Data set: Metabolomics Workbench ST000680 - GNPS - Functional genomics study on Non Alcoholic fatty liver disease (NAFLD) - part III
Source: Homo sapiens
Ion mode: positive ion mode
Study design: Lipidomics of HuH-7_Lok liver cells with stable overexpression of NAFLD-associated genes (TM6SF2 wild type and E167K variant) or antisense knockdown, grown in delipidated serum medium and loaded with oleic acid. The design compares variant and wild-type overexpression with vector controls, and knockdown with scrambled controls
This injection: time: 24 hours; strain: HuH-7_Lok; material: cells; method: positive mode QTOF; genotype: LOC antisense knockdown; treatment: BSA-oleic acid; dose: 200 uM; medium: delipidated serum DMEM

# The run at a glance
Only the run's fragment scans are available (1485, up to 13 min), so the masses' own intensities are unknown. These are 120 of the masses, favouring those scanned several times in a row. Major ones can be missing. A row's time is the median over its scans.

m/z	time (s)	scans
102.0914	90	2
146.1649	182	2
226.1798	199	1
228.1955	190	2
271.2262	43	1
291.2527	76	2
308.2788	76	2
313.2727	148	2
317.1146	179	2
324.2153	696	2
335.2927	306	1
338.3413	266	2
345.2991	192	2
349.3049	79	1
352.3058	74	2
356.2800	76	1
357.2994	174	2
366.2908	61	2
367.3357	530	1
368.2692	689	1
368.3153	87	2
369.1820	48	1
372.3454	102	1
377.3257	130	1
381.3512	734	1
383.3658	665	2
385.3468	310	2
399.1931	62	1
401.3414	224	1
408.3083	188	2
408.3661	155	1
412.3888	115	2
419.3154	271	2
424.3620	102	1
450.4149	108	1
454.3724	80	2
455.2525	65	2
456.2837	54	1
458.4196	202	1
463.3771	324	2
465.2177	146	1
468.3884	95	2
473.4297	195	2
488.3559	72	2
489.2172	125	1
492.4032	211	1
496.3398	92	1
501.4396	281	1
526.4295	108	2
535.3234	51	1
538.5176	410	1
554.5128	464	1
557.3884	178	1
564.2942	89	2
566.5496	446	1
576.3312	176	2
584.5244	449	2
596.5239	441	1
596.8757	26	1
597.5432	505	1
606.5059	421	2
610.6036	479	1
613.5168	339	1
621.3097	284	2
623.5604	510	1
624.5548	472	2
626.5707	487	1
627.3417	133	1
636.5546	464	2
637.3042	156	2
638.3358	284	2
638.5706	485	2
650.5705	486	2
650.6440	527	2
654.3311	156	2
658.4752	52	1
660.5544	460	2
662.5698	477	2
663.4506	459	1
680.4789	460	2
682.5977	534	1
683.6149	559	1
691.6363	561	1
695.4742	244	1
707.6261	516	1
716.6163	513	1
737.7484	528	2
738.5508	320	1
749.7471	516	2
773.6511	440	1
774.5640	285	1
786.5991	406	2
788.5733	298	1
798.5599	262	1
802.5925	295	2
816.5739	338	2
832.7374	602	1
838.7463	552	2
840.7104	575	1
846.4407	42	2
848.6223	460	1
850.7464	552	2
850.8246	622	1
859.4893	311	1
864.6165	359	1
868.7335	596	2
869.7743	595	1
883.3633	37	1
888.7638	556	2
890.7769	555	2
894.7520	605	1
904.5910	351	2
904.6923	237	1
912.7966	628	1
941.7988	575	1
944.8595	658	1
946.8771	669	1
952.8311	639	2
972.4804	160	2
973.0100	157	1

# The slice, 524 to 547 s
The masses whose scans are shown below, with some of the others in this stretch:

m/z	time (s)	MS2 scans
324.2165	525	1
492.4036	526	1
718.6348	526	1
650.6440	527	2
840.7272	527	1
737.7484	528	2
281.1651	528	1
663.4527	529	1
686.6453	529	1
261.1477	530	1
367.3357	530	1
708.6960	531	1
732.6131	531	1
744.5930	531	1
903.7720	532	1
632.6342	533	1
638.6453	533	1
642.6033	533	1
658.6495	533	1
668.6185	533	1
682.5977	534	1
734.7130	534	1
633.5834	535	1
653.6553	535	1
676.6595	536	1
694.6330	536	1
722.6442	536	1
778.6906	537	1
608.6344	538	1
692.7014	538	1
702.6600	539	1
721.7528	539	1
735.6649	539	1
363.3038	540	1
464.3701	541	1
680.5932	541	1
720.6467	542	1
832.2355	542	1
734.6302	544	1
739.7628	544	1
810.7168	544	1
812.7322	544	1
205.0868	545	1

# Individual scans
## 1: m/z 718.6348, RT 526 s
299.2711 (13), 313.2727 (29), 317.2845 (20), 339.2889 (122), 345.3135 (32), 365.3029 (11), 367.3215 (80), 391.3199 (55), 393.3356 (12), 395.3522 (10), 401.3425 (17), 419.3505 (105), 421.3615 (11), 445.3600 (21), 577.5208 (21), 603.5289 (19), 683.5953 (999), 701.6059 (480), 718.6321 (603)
Tentative composition C45H84NO5+.
Peaks:
- 339.2889 C21H39O3+
- 367.3215 C23H43O3+
- 391.3199 C25H43O3+
- 419.3505 C27H47O3+
- 683.5953 C45H79O4+ (H2O + NH3 lost)
- 701.6059 C45H81O5+ (NH3 lost)
- 718.6321 C45H84NO5+ (precursor)

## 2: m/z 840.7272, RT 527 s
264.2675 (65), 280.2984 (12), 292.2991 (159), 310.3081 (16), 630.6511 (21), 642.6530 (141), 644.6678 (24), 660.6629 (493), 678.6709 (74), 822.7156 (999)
Likely formula C50H97NO8 ([M+H]+, ion C50H98NO8+). Likely class: Sphingolipids.
Peaks:
- 264.2675 C18H34N+
- 292.2991 C20H38N+
- 642.6530 C44H84NO+
- 660.6629 C44H86NO2+
- 822.7156 C50H96NO7+ (H2O lost)

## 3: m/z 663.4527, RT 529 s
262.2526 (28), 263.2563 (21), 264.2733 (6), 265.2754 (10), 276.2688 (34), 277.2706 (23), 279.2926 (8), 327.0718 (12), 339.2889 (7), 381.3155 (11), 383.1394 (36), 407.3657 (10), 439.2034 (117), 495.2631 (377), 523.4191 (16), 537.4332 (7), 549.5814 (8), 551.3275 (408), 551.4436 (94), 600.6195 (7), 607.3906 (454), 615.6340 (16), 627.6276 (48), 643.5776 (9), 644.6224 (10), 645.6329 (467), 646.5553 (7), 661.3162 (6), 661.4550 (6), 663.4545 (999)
The ion is C42H64O4P+. Likely class: Organic phosphoric acids and derivatives.
Peaks:
- 383.1394 C22H24O4P+
- 439.2034 C26H32O4P+
- 495.2631 C30H40O4P+
- 551.3275 C34H48O4P+
- 607.3906 C38H56O4P+ (C4H8 lost)
- 663.4545 C42H64O4P+ (precursor)

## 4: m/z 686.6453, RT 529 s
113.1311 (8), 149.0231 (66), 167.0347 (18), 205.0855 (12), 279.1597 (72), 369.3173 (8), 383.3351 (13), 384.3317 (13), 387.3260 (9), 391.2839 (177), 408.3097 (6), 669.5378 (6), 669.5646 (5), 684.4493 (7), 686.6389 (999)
Tentative composition C43H85NNaO3+. This ion alone may not settle the call.

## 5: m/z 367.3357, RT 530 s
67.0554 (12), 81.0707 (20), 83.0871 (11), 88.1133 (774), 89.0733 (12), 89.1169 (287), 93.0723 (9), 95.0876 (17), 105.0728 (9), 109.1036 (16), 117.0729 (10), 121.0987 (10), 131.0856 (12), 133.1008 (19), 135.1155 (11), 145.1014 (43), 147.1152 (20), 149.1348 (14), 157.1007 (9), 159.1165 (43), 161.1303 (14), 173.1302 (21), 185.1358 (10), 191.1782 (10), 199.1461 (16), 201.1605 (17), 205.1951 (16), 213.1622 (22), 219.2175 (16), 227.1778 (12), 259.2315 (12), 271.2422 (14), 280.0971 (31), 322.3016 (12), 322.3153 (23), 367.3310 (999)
Fragments with one fitting formula: 159.1165 C12H15+, 145.1014 C11H13+.

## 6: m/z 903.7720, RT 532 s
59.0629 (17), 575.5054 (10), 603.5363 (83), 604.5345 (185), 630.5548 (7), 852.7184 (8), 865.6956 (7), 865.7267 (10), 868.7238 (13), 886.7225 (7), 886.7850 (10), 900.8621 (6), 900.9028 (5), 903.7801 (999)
Tentative composition C55H103N2O7+. This ion alone may not settle the call.

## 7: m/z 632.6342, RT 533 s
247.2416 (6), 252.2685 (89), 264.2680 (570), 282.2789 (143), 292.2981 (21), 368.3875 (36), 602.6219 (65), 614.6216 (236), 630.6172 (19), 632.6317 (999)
The ion is C42H82NO2+.
Peaks:
- 252.2685 C17H34N+
- 264.2680 C18H34N+
- 282.2789 C18H36NO+
- 368.3875 C24H50NO+
- 602.6219 C41H80NO+ (CH2O lost)
- 614.6216 C42H80NO+ (H2O lost)
- 632.6317 C42H82NO2+ (precursor)

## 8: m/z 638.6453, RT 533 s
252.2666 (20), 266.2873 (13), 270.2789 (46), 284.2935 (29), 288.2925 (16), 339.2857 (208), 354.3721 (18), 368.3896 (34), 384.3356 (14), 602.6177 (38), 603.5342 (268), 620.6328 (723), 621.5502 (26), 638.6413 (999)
Likely formula C41H83NO3 ([M+H]+, ion C41H84NO3+). This scan alone may not settle the call.
Peaks:
- 270.2789 C17H36NO+
- 368.3896 C24H50NO+
- 620.6328 C41H82NO2+ (H2O lost)
- 638.6413 C41H84NO3+ (precursor)

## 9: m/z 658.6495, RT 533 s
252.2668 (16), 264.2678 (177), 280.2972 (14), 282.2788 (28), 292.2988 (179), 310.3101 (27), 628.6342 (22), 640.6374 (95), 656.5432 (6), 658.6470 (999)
The ion is C44H84NO2+.
Peaks:
- 264.2678 C18H34N+
- 282.2788 C18H36NO+
- 292.2988 C20H38N+
- 310.3101 C20H40NO+
- 640.6374 C44H82NO+ (H2O lost)
- 658.6470 C44H84NO2+ (precursor)

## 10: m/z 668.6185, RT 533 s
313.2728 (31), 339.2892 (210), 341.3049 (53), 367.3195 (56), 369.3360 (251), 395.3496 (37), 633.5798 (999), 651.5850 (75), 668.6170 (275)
The fragments point to diacylglycerol: DG 18:1_20:0, C41H78O5, [M+NH4]+.
Peaks:
- 339.2892 C21H39O3+
- 341.3049 C21H41O3+
- 367.3195 C23H43O3+
- 369.3360 C23H45O3+
- 633.5798 C41H77O4+ (H2O + NH3 lost)
- 668.6170 C41H82NO5+ (precursor)

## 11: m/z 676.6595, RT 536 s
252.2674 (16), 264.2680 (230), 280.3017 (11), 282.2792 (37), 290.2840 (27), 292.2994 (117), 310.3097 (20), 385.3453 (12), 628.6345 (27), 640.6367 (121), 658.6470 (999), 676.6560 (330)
Tentatively the lipid Cer 44:2;O2 (C44H85NO3, [M+H]+).
Peaks:
- 264.2680 C18H34N+
- 292.2994 C20H38N+
- 640.6367 C44H82NO+ (2 H2O lost)
- 658.6470 C44H84NO2+ (H2O lost)
- 676.6560 C44H86NO3+ (precursor)

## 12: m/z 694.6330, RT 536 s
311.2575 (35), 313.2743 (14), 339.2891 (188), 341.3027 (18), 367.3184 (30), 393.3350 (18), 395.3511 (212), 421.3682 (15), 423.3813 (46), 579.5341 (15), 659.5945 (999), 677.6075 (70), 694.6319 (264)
DG 18:1_22:1, C43H80O5, [M+NH4]+; diacylglycerol by its class-specific fragments.
Peaks:
- 339.2891 C21H39O3+
- 395.3511 C25H47O3+
- 423.3813 C27H51O3+
- 659.5945 C43H79O4+ (H2O + NH3 lost)
- 677.6075 C43H81O5+ (NH3 lost)
- 694.6319 C43H84NO5+ (precursor)

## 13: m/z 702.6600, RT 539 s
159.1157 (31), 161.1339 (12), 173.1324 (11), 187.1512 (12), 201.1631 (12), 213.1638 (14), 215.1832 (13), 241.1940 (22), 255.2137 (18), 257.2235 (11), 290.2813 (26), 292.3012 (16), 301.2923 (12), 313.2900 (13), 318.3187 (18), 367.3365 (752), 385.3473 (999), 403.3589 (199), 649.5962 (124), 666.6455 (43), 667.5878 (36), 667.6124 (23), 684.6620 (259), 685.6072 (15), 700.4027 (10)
Tentative formulas, best first: C42H88NO6+, score 0.61. The first would be C42H84O6 as [M+NH4]+. Assuming C42H88NO6+: fragments: 385.3473 C27H45O+, 367.3365 C27H43+.

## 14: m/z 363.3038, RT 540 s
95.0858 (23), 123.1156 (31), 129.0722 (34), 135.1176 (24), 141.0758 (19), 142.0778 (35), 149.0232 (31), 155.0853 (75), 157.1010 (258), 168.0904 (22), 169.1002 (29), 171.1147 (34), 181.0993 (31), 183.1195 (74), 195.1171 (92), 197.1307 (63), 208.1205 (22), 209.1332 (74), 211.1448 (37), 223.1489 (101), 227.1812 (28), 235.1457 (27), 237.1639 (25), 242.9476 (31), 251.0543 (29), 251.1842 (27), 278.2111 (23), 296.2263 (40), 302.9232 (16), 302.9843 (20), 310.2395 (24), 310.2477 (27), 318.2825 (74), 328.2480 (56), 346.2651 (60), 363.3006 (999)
Tentative formulas, best first: C27H39+, score 0.70. Assuming C27H39+: fragments: 237.1639 C18H21+, 223.1489 C17H19+, 209.1332 C16H17+, 195.1171 C15H15+, 169.1002 C13H13+, 157.1010 C12H13+, 155.0853 C12H11+, 135.1176 C10H15+, 95.0858 C7H11+.

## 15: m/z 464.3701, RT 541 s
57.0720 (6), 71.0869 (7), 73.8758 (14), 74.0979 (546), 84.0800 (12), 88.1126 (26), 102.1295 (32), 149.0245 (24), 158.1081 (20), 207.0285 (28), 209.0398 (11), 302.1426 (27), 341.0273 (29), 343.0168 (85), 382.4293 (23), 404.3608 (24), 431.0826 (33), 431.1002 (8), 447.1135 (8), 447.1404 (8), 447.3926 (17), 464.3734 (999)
Tentative composition C28H50NO4+. This scan alone may not settle the call.

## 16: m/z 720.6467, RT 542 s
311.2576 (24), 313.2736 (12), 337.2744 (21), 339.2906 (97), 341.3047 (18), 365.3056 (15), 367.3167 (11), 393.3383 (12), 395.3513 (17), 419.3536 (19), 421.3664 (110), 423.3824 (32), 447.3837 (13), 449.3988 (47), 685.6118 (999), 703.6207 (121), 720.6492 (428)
Tentative composition C45H86NO5+.
Peaks:
- 339.2906 C21H39O3+
- 421.3664 C27H49O3+
- 449.3988 C29H53O3+
- 685.6118 C45H81O4+ (H2O + NH3 lost)
- 703.6207 C45H83O5+ (NH3 lost)
- 720.6492 C45H86NO5+ (precursor)

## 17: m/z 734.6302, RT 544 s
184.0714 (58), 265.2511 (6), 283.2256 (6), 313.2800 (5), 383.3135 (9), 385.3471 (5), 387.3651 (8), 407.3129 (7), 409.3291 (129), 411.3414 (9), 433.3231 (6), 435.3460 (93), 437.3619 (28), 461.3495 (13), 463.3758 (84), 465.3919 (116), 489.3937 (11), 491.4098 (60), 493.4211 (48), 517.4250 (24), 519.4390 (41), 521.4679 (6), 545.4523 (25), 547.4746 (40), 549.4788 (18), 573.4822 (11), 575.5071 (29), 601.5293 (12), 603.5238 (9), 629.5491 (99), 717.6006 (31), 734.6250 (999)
Level 3: TG 42:3 | C45H80O6 | [M+NH4]+. Sum composition; the individual chains are not resolved.
Peaks:
- 265.2511 C18H33O+
- 283.2256 C17H31O3+
- 383.3135 C23H43O4+
- 385.3471 C27H45O+
- 409.3291 C25H45O4+
- 435.3460 C27H47O4+
- 437.3619 C27H49O4+
- 461.3495 C28H47NO4+•
- 463.3758 C29H51O4+
- 465.3919 C29H53O4+
- 489.3937 C31H53O4+
- 491.4098 C31H55O4+
- 517.4250 C33H57O4+
- 519.4390 C33H59O4+
- 547.4746 C35H63O4+
- 629.5491 C41H73O4+
- 717.6006 C45H81O6+ (NH3 lost)
- 734.6250 C45H84NO6+ (precursor)

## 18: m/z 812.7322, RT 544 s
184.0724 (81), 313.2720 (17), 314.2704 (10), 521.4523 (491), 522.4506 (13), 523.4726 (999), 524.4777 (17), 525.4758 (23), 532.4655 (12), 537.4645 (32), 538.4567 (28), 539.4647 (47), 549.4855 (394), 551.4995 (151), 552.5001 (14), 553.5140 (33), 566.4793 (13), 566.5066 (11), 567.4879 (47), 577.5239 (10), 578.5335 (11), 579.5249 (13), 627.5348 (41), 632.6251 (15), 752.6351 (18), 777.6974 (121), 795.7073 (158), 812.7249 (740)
Precursor loses NH3 to 795.7073, H2O + NH3 to 777.6974.

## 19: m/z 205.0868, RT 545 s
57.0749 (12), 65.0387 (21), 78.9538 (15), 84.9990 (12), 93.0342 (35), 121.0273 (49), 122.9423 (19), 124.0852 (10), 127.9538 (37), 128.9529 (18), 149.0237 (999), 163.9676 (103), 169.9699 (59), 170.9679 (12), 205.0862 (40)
Likely Monobutyl phthalate, CCCCOC(=O)c1ccccc1C(=O)O or a close isomer (C12H14O4, [M+H-H2O]+).
Ranked candidates for C12H14O4 [M+H-H2O]+:
- Monobutyl phthalate, CCCCOC(=O)c1ccccc1C(=O)O, p=0.40
- something else, p=0.60
Peaks:
- 149.0237 C8H5O3+ (C4H8 lost)
- 205.0862 C12H13O3+ (precursor)

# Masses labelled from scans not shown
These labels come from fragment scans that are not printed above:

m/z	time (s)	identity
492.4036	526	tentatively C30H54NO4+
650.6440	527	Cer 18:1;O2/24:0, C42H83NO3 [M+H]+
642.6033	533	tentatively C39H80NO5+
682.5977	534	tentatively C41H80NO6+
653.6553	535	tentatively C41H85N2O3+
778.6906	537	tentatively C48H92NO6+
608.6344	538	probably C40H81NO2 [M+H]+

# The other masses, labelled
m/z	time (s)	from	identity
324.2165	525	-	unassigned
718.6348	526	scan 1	tentatively C45H84NO5+
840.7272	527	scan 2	probably C50H97NO8 [M+H]+
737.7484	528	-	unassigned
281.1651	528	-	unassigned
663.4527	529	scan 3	C42H64O4P+
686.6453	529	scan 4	tentatively C43H85NNaO3+
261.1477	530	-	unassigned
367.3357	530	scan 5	unassigned
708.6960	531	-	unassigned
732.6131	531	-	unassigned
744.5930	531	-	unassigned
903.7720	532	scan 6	tentatively C55H103N2O7+
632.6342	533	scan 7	C42H82NO2+
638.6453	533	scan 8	probably C41H83NO3 [M+H]+
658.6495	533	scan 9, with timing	probably [M+H-H2O]+ of the molecule that gives 676.6595 (tentatively Cer 44:2;O2)
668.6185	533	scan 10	DG 18:1_20:0, C41H78O5 [M+NH4]+
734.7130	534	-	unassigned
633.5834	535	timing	probably [M+H-H2O]+ of the molecule that gives 668.6185 (DG 18:1_20:0)
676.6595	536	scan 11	tentatively Cer 44:2;O2, C44H85NO3 [M+H]+
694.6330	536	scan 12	DG 18:1_22:1, C43H80O5 [M+NH4]+
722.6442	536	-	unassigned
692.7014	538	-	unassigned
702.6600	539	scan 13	unassigned
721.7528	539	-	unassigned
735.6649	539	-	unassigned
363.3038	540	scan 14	unassigned
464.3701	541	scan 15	tentatively C28H50NO4+
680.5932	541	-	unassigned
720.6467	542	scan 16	tentatively C45H86NO5+
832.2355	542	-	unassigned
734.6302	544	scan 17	TG 42:3, C45H80O6 [M+NH4]+
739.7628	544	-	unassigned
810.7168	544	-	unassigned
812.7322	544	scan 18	unassigned
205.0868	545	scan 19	likely Monobutyl phthalate or an isomer, C12H14O4 [M+H-H2O]+, usually a lab contaminant

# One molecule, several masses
- At 533 s, 2 masses probably come from one molecule, DG 18:1_20:0 (C41H78O5): 668.6185 [M+NH4]+ and 633.5834 [M+H-H2O]+.
- At 536 s, 2 masses probably come from one molecule, tentatively Cer 44:2;O2 (C44H85NO3): 676.6595 [M+H]+ and 658.6495 [M+H-H2O]+.